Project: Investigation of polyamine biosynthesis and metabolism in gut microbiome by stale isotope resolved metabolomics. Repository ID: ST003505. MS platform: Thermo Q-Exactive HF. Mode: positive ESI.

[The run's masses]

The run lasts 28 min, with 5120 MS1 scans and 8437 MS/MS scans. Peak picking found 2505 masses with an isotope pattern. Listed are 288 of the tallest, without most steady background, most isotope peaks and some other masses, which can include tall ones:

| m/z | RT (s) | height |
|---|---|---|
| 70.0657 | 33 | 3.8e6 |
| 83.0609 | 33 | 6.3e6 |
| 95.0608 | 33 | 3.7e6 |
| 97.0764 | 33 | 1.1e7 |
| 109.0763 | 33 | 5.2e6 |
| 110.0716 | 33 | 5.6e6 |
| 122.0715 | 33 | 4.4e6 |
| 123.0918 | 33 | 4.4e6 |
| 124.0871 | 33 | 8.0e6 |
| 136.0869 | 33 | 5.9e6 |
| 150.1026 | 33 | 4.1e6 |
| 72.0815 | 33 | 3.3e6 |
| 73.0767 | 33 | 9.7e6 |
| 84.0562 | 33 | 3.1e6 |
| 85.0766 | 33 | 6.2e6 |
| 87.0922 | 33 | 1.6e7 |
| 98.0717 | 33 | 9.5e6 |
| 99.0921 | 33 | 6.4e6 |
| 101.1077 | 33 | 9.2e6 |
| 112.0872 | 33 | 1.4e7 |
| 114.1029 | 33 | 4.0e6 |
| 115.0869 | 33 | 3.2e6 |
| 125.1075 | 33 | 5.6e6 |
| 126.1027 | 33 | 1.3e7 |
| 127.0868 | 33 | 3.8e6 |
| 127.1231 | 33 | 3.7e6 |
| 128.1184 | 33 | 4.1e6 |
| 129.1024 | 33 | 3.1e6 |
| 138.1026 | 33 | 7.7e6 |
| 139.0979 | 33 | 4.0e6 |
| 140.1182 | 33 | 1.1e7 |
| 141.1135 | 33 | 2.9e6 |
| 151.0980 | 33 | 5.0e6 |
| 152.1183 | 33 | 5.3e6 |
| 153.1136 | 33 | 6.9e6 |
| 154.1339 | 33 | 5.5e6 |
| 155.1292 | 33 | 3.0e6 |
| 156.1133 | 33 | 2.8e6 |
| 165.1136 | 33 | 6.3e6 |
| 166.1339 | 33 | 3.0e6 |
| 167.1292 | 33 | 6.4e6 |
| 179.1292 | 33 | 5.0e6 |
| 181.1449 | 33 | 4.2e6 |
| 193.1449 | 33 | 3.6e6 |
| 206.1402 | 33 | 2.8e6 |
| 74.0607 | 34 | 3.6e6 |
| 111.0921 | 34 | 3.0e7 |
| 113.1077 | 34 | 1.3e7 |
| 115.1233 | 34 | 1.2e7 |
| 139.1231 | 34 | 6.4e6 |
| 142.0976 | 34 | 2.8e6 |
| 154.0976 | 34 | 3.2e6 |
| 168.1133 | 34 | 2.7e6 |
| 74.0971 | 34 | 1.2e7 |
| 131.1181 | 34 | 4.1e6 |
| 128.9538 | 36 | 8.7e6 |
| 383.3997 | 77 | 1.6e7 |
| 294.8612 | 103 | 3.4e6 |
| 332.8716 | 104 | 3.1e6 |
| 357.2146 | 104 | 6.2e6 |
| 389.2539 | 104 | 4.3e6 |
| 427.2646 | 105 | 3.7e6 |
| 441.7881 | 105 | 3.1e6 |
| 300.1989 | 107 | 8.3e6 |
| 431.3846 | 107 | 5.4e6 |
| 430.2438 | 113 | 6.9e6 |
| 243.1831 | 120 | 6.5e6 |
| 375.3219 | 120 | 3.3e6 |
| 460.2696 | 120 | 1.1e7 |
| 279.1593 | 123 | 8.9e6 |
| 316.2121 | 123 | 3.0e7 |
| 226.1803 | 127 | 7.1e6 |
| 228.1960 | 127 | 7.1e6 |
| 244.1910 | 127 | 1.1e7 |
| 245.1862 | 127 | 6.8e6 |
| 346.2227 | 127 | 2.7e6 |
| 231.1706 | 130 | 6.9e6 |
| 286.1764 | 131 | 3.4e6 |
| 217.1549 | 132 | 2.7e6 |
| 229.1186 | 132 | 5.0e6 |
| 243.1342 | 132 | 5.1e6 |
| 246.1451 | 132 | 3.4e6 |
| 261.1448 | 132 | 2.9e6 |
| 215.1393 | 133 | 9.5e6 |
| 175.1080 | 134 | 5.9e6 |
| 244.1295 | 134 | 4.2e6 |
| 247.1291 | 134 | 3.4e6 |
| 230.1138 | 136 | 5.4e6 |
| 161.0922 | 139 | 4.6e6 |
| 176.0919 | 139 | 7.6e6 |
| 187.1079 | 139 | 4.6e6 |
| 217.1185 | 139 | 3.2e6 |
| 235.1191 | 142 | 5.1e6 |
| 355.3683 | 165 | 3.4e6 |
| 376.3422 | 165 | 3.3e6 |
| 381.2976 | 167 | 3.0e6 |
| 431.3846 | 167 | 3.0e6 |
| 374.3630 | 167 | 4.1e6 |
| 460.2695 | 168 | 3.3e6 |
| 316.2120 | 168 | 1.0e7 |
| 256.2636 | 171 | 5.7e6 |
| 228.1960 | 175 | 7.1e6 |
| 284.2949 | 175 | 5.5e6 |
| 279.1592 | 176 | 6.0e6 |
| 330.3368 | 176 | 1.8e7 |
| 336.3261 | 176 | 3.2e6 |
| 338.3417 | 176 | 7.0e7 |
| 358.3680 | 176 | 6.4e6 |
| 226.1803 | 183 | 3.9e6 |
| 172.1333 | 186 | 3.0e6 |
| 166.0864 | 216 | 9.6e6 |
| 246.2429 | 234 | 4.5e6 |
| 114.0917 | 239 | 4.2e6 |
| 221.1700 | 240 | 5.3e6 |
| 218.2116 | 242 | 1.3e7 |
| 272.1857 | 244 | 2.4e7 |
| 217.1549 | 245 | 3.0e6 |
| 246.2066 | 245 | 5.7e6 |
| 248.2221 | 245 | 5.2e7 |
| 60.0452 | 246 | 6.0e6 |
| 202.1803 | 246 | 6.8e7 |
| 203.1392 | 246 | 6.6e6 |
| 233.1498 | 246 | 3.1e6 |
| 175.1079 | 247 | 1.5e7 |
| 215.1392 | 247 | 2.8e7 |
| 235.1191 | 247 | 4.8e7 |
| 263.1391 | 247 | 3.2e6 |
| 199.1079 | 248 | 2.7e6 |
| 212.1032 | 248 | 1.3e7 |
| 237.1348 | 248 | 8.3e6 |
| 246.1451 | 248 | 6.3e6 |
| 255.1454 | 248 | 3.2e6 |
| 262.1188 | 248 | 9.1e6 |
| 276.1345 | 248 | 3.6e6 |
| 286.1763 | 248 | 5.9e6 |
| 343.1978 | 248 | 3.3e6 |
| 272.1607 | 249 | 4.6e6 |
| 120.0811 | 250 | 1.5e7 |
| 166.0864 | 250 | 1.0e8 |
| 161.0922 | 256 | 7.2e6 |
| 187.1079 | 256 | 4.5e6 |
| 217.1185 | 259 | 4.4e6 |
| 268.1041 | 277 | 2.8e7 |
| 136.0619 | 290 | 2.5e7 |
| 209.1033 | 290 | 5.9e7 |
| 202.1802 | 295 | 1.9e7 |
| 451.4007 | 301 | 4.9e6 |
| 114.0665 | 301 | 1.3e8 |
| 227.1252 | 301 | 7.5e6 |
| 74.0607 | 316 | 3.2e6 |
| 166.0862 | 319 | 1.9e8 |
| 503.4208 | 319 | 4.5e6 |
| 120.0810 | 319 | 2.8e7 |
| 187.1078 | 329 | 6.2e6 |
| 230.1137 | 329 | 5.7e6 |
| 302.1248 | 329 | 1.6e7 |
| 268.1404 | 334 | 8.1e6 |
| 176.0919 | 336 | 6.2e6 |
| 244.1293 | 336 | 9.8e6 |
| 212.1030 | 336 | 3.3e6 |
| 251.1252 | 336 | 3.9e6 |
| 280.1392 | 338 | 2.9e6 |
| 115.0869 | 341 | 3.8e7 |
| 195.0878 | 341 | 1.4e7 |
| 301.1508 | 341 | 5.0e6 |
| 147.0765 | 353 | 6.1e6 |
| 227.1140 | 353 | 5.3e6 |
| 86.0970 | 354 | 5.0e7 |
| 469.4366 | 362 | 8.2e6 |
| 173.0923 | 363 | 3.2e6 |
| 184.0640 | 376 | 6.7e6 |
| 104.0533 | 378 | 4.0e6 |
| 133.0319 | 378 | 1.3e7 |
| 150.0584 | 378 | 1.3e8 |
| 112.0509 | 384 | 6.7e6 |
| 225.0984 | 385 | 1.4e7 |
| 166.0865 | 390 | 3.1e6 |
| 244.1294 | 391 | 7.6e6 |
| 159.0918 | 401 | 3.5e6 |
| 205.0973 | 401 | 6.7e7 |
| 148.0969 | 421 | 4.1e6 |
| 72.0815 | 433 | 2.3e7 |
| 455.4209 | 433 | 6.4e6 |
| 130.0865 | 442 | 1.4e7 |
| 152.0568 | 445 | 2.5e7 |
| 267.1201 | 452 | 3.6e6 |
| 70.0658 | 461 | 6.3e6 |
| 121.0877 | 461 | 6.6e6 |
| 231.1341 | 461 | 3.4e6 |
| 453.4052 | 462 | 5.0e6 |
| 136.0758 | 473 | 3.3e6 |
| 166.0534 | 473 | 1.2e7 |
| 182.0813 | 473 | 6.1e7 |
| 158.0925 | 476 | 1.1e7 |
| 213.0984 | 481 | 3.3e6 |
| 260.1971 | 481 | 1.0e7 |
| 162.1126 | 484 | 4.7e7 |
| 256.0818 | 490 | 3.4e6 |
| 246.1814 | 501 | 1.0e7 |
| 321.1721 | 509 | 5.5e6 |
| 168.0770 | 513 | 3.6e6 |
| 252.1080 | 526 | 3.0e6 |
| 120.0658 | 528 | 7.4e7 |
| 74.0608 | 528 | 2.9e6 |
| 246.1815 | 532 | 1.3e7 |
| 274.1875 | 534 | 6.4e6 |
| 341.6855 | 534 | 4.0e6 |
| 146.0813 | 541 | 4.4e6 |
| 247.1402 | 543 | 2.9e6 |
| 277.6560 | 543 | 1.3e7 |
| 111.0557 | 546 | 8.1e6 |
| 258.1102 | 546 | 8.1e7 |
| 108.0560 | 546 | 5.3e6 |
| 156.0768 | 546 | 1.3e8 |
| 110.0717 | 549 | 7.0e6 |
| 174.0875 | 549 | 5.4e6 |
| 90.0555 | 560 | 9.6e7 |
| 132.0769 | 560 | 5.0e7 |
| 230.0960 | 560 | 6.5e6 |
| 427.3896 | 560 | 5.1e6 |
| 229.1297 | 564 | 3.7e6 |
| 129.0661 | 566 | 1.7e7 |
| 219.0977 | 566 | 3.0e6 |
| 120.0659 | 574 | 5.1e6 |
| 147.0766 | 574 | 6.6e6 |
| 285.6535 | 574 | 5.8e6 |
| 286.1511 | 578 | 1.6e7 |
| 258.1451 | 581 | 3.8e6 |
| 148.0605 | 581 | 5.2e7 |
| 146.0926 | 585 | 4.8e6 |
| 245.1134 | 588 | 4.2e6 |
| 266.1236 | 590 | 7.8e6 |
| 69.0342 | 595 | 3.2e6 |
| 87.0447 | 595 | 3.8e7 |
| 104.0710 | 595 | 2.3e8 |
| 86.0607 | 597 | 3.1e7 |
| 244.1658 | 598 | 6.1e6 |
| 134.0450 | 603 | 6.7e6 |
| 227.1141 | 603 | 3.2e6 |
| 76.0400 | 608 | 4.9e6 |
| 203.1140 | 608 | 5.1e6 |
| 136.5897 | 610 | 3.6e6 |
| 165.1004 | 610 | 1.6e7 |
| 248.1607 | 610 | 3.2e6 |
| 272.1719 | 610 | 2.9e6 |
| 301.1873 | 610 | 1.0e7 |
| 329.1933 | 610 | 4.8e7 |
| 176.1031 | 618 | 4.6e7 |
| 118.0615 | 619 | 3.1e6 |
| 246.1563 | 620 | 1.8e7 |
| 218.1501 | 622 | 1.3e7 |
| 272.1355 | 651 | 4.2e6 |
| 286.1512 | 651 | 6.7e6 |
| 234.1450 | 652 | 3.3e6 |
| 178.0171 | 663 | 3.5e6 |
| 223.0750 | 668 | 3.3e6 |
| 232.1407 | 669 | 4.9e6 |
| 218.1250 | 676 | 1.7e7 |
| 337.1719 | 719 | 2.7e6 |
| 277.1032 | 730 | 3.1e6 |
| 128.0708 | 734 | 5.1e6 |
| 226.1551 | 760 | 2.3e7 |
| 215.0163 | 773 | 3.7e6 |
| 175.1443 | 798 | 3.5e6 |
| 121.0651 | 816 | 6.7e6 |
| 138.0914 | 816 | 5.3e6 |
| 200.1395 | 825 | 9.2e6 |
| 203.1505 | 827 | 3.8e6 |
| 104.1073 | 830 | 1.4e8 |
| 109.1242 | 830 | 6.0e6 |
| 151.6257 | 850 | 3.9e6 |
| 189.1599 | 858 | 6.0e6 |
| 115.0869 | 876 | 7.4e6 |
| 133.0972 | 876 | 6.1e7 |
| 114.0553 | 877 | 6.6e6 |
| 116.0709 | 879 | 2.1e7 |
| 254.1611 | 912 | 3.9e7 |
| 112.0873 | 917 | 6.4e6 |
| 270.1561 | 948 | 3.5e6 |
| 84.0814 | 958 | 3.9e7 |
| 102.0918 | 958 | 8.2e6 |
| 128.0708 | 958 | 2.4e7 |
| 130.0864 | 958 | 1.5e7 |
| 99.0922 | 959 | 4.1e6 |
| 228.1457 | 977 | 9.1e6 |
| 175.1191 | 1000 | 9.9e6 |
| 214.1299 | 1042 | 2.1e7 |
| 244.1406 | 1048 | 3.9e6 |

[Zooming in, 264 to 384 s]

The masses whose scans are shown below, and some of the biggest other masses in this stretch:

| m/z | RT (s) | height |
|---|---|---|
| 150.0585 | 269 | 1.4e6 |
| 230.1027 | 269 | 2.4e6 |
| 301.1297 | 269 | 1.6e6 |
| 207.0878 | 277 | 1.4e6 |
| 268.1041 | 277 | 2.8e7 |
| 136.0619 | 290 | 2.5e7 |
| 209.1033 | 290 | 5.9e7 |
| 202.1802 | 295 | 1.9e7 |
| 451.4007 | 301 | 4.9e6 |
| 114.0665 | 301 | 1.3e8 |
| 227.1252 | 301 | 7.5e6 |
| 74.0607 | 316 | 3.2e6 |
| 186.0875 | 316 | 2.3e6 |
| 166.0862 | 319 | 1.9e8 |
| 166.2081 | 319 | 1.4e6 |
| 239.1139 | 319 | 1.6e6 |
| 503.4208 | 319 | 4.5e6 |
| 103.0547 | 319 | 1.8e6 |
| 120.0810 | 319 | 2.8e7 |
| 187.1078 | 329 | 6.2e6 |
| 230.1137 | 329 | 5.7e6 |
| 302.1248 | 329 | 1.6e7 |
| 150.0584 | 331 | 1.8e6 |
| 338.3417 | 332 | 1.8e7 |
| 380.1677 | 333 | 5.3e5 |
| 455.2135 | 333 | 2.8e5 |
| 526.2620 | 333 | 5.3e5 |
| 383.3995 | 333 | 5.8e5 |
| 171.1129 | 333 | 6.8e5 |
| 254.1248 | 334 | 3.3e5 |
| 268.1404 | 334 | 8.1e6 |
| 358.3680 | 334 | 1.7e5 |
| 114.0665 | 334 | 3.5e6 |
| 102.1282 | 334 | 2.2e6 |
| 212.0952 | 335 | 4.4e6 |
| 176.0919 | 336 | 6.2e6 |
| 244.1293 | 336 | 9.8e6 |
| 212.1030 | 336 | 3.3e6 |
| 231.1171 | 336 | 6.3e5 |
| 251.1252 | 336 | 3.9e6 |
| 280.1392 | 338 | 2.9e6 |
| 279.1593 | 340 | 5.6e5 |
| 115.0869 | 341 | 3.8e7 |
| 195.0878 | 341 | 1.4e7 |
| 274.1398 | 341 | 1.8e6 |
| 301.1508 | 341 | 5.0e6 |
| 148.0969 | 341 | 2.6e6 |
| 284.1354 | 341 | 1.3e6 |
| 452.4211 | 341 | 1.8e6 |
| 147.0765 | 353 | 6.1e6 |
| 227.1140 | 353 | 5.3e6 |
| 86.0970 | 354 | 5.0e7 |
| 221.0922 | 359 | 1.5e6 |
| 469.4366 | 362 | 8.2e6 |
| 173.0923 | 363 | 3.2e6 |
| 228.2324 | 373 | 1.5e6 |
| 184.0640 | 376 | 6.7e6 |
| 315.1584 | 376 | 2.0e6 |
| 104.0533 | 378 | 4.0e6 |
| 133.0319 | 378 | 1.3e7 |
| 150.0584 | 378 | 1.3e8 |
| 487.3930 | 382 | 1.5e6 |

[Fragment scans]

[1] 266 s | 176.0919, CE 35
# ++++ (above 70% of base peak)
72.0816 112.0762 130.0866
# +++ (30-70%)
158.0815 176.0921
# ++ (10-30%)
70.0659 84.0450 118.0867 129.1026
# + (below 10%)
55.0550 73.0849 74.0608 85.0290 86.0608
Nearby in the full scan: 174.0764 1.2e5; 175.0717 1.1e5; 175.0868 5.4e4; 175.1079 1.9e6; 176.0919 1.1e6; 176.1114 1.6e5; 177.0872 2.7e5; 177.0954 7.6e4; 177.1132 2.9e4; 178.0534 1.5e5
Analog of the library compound (CC(O)CNC(CO)C(=O)O); mass difference +12.0000, +C. Likely C7H13NO4, observed as [M+H]+. Treat the relationship as a lead only.
Peak assignments: 70.0659 = C4H8N+; 72.0816 = C4H10N+; 112.0762 = C6H10NO+ loss of CH2O2 + H2O; 118.0867 = C5H12NO2+ loss of C2H2O2; 130.0866 = C6H12NO2+ loss of CH2O2; 158.0815 = C7H12NO3+ loss of H2O; 176.0921 = C7H14NO4+ precursor

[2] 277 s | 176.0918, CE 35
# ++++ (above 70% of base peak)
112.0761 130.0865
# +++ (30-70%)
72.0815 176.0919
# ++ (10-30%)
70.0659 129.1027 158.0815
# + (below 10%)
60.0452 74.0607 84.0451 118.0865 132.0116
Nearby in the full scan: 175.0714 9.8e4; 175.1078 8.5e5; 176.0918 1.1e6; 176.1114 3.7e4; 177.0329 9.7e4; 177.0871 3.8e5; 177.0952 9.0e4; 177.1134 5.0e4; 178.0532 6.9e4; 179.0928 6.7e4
Likely formula C7H13NO4 ([M+H]+, ion C7H14NO4+). (p = 0.98). Class: Carboxylic acids and derivatives.
Peak assignments: 60.0452 = C2H6NO+; 70.0659 = C4H8N+; 72.0815 = C4H10N+; 74.0607 = C3H8NO+; 84.0451 = C4H6NO+ loss of C3H8O3; 112.0761 = C6H10NO+ loss of CH2O2 + H2O; 118.0865 = C5H12NO2+ loss of C2H2O2; 130.0865 = C6H12NO2+ loss of CH2O2; 158.0815 = C7H12NO3+ loss of H2O; 176.0919 = C7H14NO4+ precursor

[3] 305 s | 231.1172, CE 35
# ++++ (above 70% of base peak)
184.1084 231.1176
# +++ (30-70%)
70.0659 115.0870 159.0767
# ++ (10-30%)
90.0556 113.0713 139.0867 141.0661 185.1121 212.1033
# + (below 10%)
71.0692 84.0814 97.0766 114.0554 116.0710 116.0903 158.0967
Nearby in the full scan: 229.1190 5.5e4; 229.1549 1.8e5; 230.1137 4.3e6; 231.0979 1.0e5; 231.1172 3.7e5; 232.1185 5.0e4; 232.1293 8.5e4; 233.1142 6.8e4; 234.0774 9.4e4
Composition C9H16N3O4+; not identified further. The selected precursor is its M+1 isotope peak. (p = 0.97)

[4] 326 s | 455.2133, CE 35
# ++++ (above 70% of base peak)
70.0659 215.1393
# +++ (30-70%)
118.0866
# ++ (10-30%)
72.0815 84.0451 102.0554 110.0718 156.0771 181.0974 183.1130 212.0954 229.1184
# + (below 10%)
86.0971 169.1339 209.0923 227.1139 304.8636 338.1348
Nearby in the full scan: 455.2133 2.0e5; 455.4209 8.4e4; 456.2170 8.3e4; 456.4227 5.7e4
Likely formula C20H30N4O8 ([M+H]+, ion C20H31N4O8+). (p = 0.82).
Peak assignments: 70.0659 = C4H8N+; 72.0815 = C4H10N+; 84.0451 = C4H6NO+; 86.0971 = C5H12N+; 102.0554 = C4H8NO2+; 110.0718 = C5H8N3+; 118.0866 = C5H12NO2+; 156.0771 = C6H10N3O2+; 169.1339 = C9H17N2O+; 181.0974 = C9H13N2O2+; 183.1130 = C9H15N2O2+; 209.0923 = C10H13N2O3+; 212.0954 = C13H12N2O+•; 215.1393 = C10H19N2O3+; 229.1184 = C10H17N2O4+
Structure candidates, most likely first: CC(C)C(NC(=O)C1CCCN1C(=O)C(CCC(=O)O)NC(=O)C1CCC(=O)N1)C(=O)O as [M+H]+ (in silico) (13%); CC(C)C(NC(=O)C1CCCN1C(=O)C(CCC(=O)O)NC(=O)C(N)CCC(=O)O)C(=O)O as [M+H-H2O]+ (in silico) (3%); something else (84%)

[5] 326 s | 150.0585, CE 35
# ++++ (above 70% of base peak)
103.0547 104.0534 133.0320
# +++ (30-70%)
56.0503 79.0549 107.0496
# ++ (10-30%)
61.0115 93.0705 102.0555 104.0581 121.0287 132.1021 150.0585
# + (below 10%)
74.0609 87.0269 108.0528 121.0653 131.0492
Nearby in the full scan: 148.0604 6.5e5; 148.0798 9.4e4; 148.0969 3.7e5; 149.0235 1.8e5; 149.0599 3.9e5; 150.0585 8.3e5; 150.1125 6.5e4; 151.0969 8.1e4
Likely Methionine, CSCCC(N)C(=O)O (C5H11NO2S, [M+H]+). (p = 0.83). Class: Carboxylic acids and derivatives.
Peak assignments: 56.0503 = C3H6N+ loss of C2H6O2S; 61.0115 = C2H5S+ loss of C3H7NO2; 74.0609 = C3H8NO+ loss of C2H4OS; 87.0269 = C4H7S+ loss of CH5NO2; 102.0555 = C4H8NO2+ loss of CH4S; 104.0534 = C4H10NS+ loss of CH2O2; 133.0320 = C5H9O2S+ loss of NH3; 150.0585 = C5H12NO2S+ precursor
Structure candidates for C5H11NO2S [M+H]+, most likely first: Methionine, CSCCC(N)C(=O)O (83%); something else (17%)

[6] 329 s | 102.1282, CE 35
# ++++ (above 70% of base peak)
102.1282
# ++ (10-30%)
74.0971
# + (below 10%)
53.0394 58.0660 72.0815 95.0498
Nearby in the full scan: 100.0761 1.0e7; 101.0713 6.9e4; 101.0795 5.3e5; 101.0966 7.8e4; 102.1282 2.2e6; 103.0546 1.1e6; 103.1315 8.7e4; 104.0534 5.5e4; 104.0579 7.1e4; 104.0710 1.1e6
Likely formula C6H15N ([M+H]+, ion C6H16N+). (p = 0.91). Class: Organonitrogen compounds.
Peak assignments: 58.0660 = C3H8N+ loss of C3H8; 72.0815 = C4H10N+ loss of C2H6; 74.0971 = C4H12N+ loss of C2H4; 102.1282 = C6H16N+ precursor
Structure candidates for C6H15N [M+H]+, most likely first: Triethylamine, CCN(CC)CC (44%); something else (56%)

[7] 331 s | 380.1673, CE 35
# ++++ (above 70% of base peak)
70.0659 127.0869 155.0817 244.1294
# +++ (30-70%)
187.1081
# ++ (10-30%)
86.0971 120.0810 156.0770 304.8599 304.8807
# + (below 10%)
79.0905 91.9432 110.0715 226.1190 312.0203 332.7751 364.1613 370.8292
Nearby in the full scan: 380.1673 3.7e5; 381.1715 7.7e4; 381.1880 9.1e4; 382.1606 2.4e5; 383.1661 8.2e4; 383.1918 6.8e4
By mass alone: 156.0770 C6H10N3O2+, 155.0817 C7H11N2O2+, 127.0869 C6H11N2O+, 120.0810 C8H10N+, 110.0715 C5H8N3+, 86.0971 C5H12N+, 70.0659 C4H8N+. Possible markers: 120.0810 (phenylalanine immonium), 70.0659 (proline immonium). Ranked ion formulas (unconfirmed): C15H30N3O4S2+, score 0.08.

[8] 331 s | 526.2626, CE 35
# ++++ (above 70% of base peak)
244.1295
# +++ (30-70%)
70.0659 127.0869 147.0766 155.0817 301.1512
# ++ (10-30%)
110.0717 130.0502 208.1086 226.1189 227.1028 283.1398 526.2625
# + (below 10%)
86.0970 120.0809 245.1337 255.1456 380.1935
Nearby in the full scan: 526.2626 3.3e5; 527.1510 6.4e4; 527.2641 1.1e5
Likely formula C22H35N7O8 ([M+H]+, ion C22H36N7O8+). (p = 0.99). Class: Polypeptides.
Peak assignments: 70.0659 = C4H8N+; 86.0970 = C5H12N+; 110.0717 = C5H8N3+; 120.0809 = C8H10N+; 127.0869 = C6H11N2O+; 130.0502 = C5H8NO3+; 147.0766 = C5H11N2O3+; 155.0817 = C7H11N2O2+; 208.1086 = C10H14N3O2+; 226.1189 = C10H16N3O3+; 227.1028 = C10H15N2O4+; 244.1295 = C10H18N3O4+; 283.1398 = C11H23O8+; 301.1512 = C12H21N4O5+; 380.1935 = C17H26N5O5+; 526.2625 = C22H36N7O8+ precursor

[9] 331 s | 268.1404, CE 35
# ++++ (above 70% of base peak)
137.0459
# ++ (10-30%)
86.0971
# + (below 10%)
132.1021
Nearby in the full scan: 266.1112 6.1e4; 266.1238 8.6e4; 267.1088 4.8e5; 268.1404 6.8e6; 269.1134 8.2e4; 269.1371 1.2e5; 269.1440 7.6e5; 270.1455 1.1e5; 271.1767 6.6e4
Likely formula C11H17N5O3 ([M+H]+, ion C11H18N5O3+). (p = 0.84). Class: Carboxylic acids and derivatives. This scan alone may not settle the call.
Peak assignments: 86.0971 = C5H12N+; 132.1021 = C6H14NO2+; 137.0459 = C5H5N4O+

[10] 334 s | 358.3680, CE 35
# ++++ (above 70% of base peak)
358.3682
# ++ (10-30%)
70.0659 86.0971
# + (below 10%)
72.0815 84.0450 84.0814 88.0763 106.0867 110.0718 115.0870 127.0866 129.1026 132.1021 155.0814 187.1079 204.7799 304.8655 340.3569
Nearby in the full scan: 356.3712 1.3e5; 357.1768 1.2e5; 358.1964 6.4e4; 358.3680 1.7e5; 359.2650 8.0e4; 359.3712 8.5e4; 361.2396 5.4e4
Tentative composition C22H48NO2+.

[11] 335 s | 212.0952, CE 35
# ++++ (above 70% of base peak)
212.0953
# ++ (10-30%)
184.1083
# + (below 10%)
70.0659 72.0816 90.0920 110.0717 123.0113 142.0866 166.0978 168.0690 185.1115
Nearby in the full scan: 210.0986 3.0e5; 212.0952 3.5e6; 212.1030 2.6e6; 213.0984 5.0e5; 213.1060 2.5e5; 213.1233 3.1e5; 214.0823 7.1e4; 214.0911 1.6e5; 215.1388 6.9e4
By mass alone: 110.0717 C5H8N3+, 90.0920 C4H12NO+, 72.0816 C4H10N+, 70.0659 C4H8N+. Possible markers: 110.0717 (histidine immonium).

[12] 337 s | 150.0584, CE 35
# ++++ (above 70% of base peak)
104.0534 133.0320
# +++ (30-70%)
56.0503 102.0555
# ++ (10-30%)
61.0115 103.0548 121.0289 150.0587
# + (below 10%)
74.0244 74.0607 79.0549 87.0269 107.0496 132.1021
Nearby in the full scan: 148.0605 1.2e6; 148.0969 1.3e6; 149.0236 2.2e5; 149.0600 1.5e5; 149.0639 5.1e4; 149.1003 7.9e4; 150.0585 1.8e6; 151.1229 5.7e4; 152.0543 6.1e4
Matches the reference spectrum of Methionine. Formula C5H11NO2S, ion [M+H]+, structure CSCCC(N)C(=O)O. Compound class: Organic acids and derivatives / Carboxylic acids and derivatives.
Peak assignments: 56.0503 = C3H6N+ loss of C2H6O2S; 61.0115 = C2H5S+ loss of C3H7NO2; 74.0244 = C2H4NO2+ loss of C3H8S; 74.0607 = C3H8NO+ loss of C2H4OS; 87.0269 = C4H7S+ loss of CH5NO2; 102.0555 = C4H8NO2+ loss of CH4S; 104.0534 = C4H10NS+ loss of CH2O2; 133.0320 = C5H9O2S+ loss of NH3; 150.0587 = C5H12NO2S+ precursor

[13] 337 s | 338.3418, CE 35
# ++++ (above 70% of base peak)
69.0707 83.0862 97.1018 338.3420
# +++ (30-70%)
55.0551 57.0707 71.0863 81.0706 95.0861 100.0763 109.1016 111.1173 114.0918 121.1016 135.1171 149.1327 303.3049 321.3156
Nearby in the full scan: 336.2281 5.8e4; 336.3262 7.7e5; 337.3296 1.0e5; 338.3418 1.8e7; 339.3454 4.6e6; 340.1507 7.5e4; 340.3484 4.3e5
Composition C22H44NO+; not identified further. (p = 1.00). Class: Fatty Acyls.
Peak assignments: 55.0551 = C4H7+; 57.0707 = C4H9+; 69.0707 = C5H9+; 71.0863 = C5H11+; 81.0706 = C6H9+; 83.0862 = C6H11+; 95.0861 = C7H11+; 97.1018 = C7H13+; 100.0763 = C5H10NO+; 109.1016 = C8H13+; 111.1173 = C8H15+; 114.0918 = C6H12NO+; 121.1016 = C9H13+; 135.1171 = C10H15+; 149.1327 = C11H17+; 303.3049 = C22H39+ loss of H2O + NH3; 321.3156 = C22H41O+ loss of NH3; 338.3420 = C22H44NO+ precursor

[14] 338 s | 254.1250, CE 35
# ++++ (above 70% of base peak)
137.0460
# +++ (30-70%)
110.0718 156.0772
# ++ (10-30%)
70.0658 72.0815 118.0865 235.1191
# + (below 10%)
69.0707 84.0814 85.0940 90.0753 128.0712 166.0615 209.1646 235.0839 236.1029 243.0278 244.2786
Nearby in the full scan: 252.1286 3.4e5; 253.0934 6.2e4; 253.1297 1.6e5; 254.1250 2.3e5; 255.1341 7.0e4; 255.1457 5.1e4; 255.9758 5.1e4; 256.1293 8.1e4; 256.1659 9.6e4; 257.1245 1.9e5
[M+NH4]+ of C10H12N4O3; best candidate, uncertain: Didanosine, O=c1nc[nH]c2c1ncn2C1CCC(CO)O1. (p = 0.52).
Peak assignments: 69.0707 = C5H9+; 70.0658 = C4H8N+; 72.0815 = C4H10N+; 84.0814 = C5H10N+; 110.0718 = C5H8N3+; 118.0865 = C5H12NO2+; 128.0712 = C6H10NO2+; 137.0460 = C5H5N4O+; 156.0772 = C6H10N3O2+ loss of C4H6N2O; 166.0615 = C7H8N3O2+ loss of C3H8N2O
Structure candidates for C10H12N4O3 [M+NH4]+, most likely first: Didanosine, O=c1nc[nH]c2c1ncn2C1CCC(CO)O1 (52%); something else (48%)

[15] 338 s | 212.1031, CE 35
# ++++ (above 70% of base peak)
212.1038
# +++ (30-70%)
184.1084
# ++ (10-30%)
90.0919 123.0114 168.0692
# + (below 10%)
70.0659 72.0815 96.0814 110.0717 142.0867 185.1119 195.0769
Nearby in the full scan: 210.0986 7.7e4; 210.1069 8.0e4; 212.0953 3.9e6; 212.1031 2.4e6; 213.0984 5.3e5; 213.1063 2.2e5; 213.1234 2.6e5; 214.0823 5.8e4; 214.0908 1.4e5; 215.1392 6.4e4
Mass differences fit CO to 184.1084. By mass alone: 142.0867 C7H12NO2+, 110.0717 C5H8N3+, 96.0814 C6H10N+, 90.0919 C4H12NO+, 72.0815 C4H10N+, 70.0659 C4H8N+. Possible markers: 110.0717 (histidine immonium). The spectrum may be mixed.

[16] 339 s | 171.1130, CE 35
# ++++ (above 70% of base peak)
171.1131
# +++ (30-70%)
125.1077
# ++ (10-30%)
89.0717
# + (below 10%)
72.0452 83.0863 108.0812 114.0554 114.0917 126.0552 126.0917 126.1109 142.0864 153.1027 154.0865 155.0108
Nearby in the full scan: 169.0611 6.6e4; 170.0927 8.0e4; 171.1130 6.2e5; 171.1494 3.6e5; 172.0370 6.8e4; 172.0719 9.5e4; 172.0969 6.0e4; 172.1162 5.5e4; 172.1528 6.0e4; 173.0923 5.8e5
Composition C8H15N2O2+; not identified further. (p = 0.99).
Peak assignments: 72.0452 = C3H6NO+ loss of C5H9NO; 83.0863 = C6H11+ loss of C2H4N2O2; 89.0717 = C3H9N2O+ loss of C5H6O; 108.0812 = C7H10N+ loss of CH5NO2; 114.0554 = C5H8NO2+ loss of C3H7N; 114.0917 = C6H12NO+ loss of C2H3NO; 125.1077 = C7H13N2+ loss of CH2O2; 126.0552 = C6H8NO2+ loss of C2H7N; 126.0917 = C7H12NO+ loss of CH3NO; 142.0864 = C7H12NO2+ loss of CH3N; 153.1027 = C8H13N2O+ loss of H2O; 154.0865 = C8H12NO2+ loss of NH3; 171.1131 = C8H15N2O2+ precursor

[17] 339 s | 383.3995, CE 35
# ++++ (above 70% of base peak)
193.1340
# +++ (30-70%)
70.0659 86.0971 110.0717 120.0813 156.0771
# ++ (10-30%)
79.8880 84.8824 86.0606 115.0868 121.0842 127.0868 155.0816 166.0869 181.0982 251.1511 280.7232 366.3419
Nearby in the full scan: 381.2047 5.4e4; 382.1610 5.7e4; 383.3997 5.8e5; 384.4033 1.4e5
By mass alone: 156.0771 C6H10N3O2+, 127.0868 C6H11N2O+, 120.0813 C8H10N+, 115.0868 C5H11N2O+, 110.0717 C5H8N3+, 86.0971 C5H12N+, 86.0606 C4H8NO+, 70.0659 C4H8N+. Possible markers: 120.0813 (phenylalanine immonium), 110.0717 (histidine immonium), 86.0971 (leucine or isoleucine immonium).

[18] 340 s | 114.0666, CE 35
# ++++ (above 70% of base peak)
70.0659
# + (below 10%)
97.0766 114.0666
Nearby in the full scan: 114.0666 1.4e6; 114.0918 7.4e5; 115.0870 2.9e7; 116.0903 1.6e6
Tentative composition C4H8N3O+.

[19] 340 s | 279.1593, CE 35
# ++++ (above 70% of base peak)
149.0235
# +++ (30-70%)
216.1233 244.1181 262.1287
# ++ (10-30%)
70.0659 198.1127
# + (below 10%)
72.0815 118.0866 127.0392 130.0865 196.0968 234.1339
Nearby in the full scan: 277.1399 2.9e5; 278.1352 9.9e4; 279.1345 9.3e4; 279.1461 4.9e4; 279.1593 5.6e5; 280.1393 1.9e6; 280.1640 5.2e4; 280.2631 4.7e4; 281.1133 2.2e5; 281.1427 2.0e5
By mass alone: 149.0235 C8H5O3+, 130.0865 C6H12NO2+, 127.0392 C6H7O3+, 118.0866 C5H12NO2+, 72.0815 C4H10N+, 70.0659 C4H8N+. Possible markers: 149.0235 (phthalate), 70.0659 (proline immonium).

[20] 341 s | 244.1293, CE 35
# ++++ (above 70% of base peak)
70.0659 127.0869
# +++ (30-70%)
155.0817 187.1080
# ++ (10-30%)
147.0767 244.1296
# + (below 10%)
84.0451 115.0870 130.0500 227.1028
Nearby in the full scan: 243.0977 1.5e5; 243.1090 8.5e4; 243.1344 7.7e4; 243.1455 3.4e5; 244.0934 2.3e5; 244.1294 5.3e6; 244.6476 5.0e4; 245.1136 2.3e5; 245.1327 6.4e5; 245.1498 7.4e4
Likely formula C10H17N3O4 ([M+H]+, ion C10H18N3O4+). (p = 0.99). Class: Polypeptides.
Peak assignments: 70.0659 = C4H8N+; 84.0451 = C4H6NO+; 115.0870 = C5H11N2O+; 127.0869 = C6H11N2O+; 130.0500 = C5H8NO3+; 147.0767 = C5H11N2O3+ loss of C5H7NO; 155.0817 = C7H11N2O2+ loss of C3H7NO2; 187.1080 = C8H15N2O3+ loss of C2H3NO; 227.1028 = C10H15N2O4+ loss of NH3; 244.1296 = C10H18N3O4+ precursor
Structure candidates for C10H17N3O4 [M+H]+, most likely first: Gly-Pro-Ala, CC(NC(=O)C1CCCN1C(=O)CN)C(=O)O (47%); something else (53%)

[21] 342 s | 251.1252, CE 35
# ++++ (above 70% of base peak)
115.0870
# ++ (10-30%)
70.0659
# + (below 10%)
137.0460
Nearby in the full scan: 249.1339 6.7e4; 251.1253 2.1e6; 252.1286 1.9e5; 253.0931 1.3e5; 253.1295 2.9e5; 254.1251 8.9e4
Ranked ion formulas (unconfirmed): C10H15N6O2+, score 0.59. If C10H15N6O2+: fragment formulas: 137.0460 C5H5N4O+, 115.0870 C5H11N2O+, 70.0659 C4H8N+.

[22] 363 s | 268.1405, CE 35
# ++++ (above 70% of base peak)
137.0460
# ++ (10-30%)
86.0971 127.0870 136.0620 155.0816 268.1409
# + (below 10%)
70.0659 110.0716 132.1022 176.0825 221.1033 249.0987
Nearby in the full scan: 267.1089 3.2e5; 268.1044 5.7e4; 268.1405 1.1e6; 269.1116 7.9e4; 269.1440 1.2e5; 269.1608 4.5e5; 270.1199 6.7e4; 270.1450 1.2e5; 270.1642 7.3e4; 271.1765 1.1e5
Tentative composition C11H18N5O3+. (p = 0.53).
Peak assignments: 70.0659 = C4H8N+; 86.0971 = C5H12N+; 110.0716 = C5H8N3+; 127.0870 = C6H11N2O+; 132.1022 = C6H14NO2+; 136.0620 = C5H6N5+; 137.0460 = C5H5N4O+; 155.0816 = C7H11N2O2+; 176.0825 = C9H10N3O+ loss of C2H8N2O2; 221.1033 = C10H13N4O2+ loss of CH5NO; 268.1409 = C11H18N5O3+ precursor

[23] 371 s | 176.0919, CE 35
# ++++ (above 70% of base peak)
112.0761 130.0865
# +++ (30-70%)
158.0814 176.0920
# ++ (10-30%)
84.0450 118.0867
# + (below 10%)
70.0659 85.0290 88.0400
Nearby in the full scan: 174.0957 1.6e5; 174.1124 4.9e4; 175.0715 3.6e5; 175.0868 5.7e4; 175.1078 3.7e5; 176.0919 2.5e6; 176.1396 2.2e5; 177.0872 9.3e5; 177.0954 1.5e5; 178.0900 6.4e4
C7H13NO4, [M+H]+, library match (level 2). SMILES CCNC(CCC(=O)O)C(=O)O.
Peak assignments: 84.0450 = C4H6NO+ loss of C3H8O3; 85.0290 = C4H5O2+ loss of C3H9NO2; 112.0761 = C6H10NO+ loss of CH2O2 + H2O; 130.0865 = C6H12NO2+ loss of CH2O2; 158.0814 = C7H12NO3+ loss of H2O; 176.0920 = C7H14NO4+ precursor

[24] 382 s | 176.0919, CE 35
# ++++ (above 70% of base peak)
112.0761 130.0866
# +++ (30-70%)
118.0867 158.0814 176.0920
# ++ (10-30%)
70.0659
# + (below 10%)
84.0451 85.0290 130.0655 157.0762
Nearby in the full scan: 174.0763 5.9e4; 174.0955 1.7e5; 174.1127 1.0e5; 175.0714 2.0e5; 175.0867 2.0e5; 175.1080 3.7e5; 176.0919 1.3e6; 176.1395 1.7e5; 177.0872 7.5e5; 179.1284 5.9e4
Likely formula C7H13NO4 ([M+H]+, ion C7H14NO4+). (p = 0.98). Class: Carboxylic acids and derivatives.
Peak assignments: 70.0659 = C4H8N+; 84.0451 = C4H6NO+ loss of C3H8O3; 85.0290 = C4H5O2+ loss of C3H9NO2; 112.0761 = C6H10NO+ loss of CH2O2 + H2O; 118.0867 = C5H12NO2+ loss of C2H2O2; 130.0866 = C6H12NO2+ loss of CH2O2; 158.0814 = C7H12NO3+ loss of H2O; 176.0920 = C7H14NO4+ precursor

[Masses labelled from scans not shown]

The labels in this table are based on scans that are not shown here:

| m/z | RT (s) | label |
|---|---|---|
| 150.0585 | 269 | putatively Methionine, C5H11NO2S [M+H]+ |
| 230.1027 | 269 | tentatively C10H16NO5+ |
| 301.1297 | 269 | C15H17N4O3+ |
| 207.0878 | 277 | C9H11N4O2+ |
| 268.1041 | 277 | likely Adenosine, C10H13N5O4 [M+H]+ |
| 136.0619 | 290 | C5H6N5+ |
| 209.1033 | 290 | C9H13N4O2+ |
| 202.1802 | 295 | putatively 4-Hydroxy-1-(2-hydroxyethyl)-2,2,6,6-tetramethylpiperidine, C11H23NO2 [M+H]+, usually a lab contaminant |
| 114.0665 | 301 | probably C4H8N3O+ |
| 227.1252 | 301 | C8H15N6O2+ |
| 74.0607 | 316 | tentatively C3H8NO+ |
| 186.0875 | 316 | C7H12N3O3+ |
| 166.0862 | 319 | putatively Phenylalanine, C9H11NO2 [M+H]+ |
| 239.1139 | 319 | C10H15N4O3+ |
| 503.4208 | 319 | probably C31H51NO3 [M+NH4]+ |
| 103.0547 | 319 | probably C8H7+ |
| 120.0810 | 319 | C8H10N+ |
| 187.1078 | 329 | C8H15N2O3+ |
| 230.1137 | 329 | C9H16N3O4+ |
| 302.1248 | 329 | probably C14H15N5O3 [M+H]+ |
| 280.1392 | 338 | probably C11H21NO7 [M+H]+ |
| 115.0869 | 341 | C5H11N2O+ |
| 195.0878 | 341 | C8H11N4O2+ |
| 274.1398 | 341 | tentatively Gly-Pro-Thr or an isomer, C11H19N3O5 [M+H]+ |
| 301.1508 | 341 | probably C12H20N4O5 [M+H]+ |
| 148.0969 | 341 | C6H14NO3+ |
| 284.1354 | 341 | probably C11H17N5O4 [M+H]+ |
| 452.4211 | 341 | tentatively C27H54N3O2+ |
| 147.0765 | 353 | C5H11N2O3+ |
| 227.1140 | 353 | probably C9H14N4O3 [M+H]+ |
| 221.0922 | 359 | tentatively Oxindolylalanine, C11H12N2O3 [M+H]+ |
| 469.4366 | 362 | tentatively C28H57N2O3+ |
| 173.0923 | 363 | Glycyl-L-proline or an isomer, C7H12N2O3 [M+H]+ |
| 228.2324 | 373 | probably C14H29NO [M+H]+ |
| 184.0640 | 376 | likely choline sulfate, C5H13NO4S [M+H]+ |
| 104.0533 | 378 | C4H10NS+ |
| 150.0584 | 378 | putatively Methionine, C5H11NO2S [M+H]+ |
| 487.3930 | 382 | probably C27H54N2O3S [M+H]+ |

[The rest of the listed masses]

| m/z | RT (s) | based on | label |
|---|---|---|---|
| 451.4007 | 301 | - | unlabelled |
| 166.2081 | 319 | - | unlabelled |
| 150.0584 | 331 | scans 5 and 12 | likely Methionine, C5H11NO2S [M+H]+ |
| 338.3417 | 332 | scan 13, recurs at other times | C22H44NO+ (perhaps background, or a peak's tail) |
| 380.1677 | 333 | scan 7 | unlabelled |
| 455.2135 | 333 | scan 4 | probably C20H30N4O8 [M+H]+ |
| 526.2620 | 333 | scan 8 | probably C22H35N7O8 [M+H]+ |
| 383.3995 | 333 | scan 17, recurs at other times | unlabelled (perhaps background, or a peak's tail) |
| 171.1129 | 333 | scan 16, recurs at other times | C8H15N2O2+ (perhaps background, or a peak's tail) |
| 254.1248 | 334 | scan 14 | tentatively Didanosine, C10H12N4O3 [M+NH4]+ |
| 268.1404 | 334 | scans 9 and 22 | probably C11H17N5O3 [M+H]+ |
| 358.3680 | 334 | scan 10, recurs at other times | tentatively C22H48NO2+ (perhaps background, or a peak's tail) |
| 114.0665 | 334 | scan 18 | tentatively C4H8N3O+ |
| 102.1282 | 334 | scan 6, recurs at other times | probably C6H15N [M+H]+ (perhaps background, or a peak's tail) |
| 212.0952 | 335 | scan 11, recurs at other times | unlabelled (perhaps background, or a peak's tail) |
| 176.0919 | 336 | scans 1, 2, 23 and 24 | putatively CCNC(CCC(=O)O)C(=O)O, C7H13NO4 [M+H]+ |
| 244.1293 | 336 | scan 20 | probably C10H17N3O4 [M+H]+ |
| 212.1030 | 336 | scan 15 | unlabelled |
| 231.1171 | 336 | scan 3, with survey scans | probably an isotope peak of 230.1137 |
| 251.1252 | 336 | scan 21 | unlabelled |
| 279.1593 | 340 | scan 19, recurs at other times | unlabelled (perhaps background, or a peak's tail) |
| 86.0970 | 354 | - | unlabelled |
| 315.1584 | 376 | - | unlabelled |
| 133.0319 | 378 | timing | probably [M+H-NH3]+ of the molecule that gives 150.0584 (putatively Methionine) |

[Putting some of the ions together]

- At 378 s, 2 masses probably come from one molecule, putatively Methionine (C5H11NO2S): 150.0584 [M+H]+ and 133.0319 [M+H-NH3]+.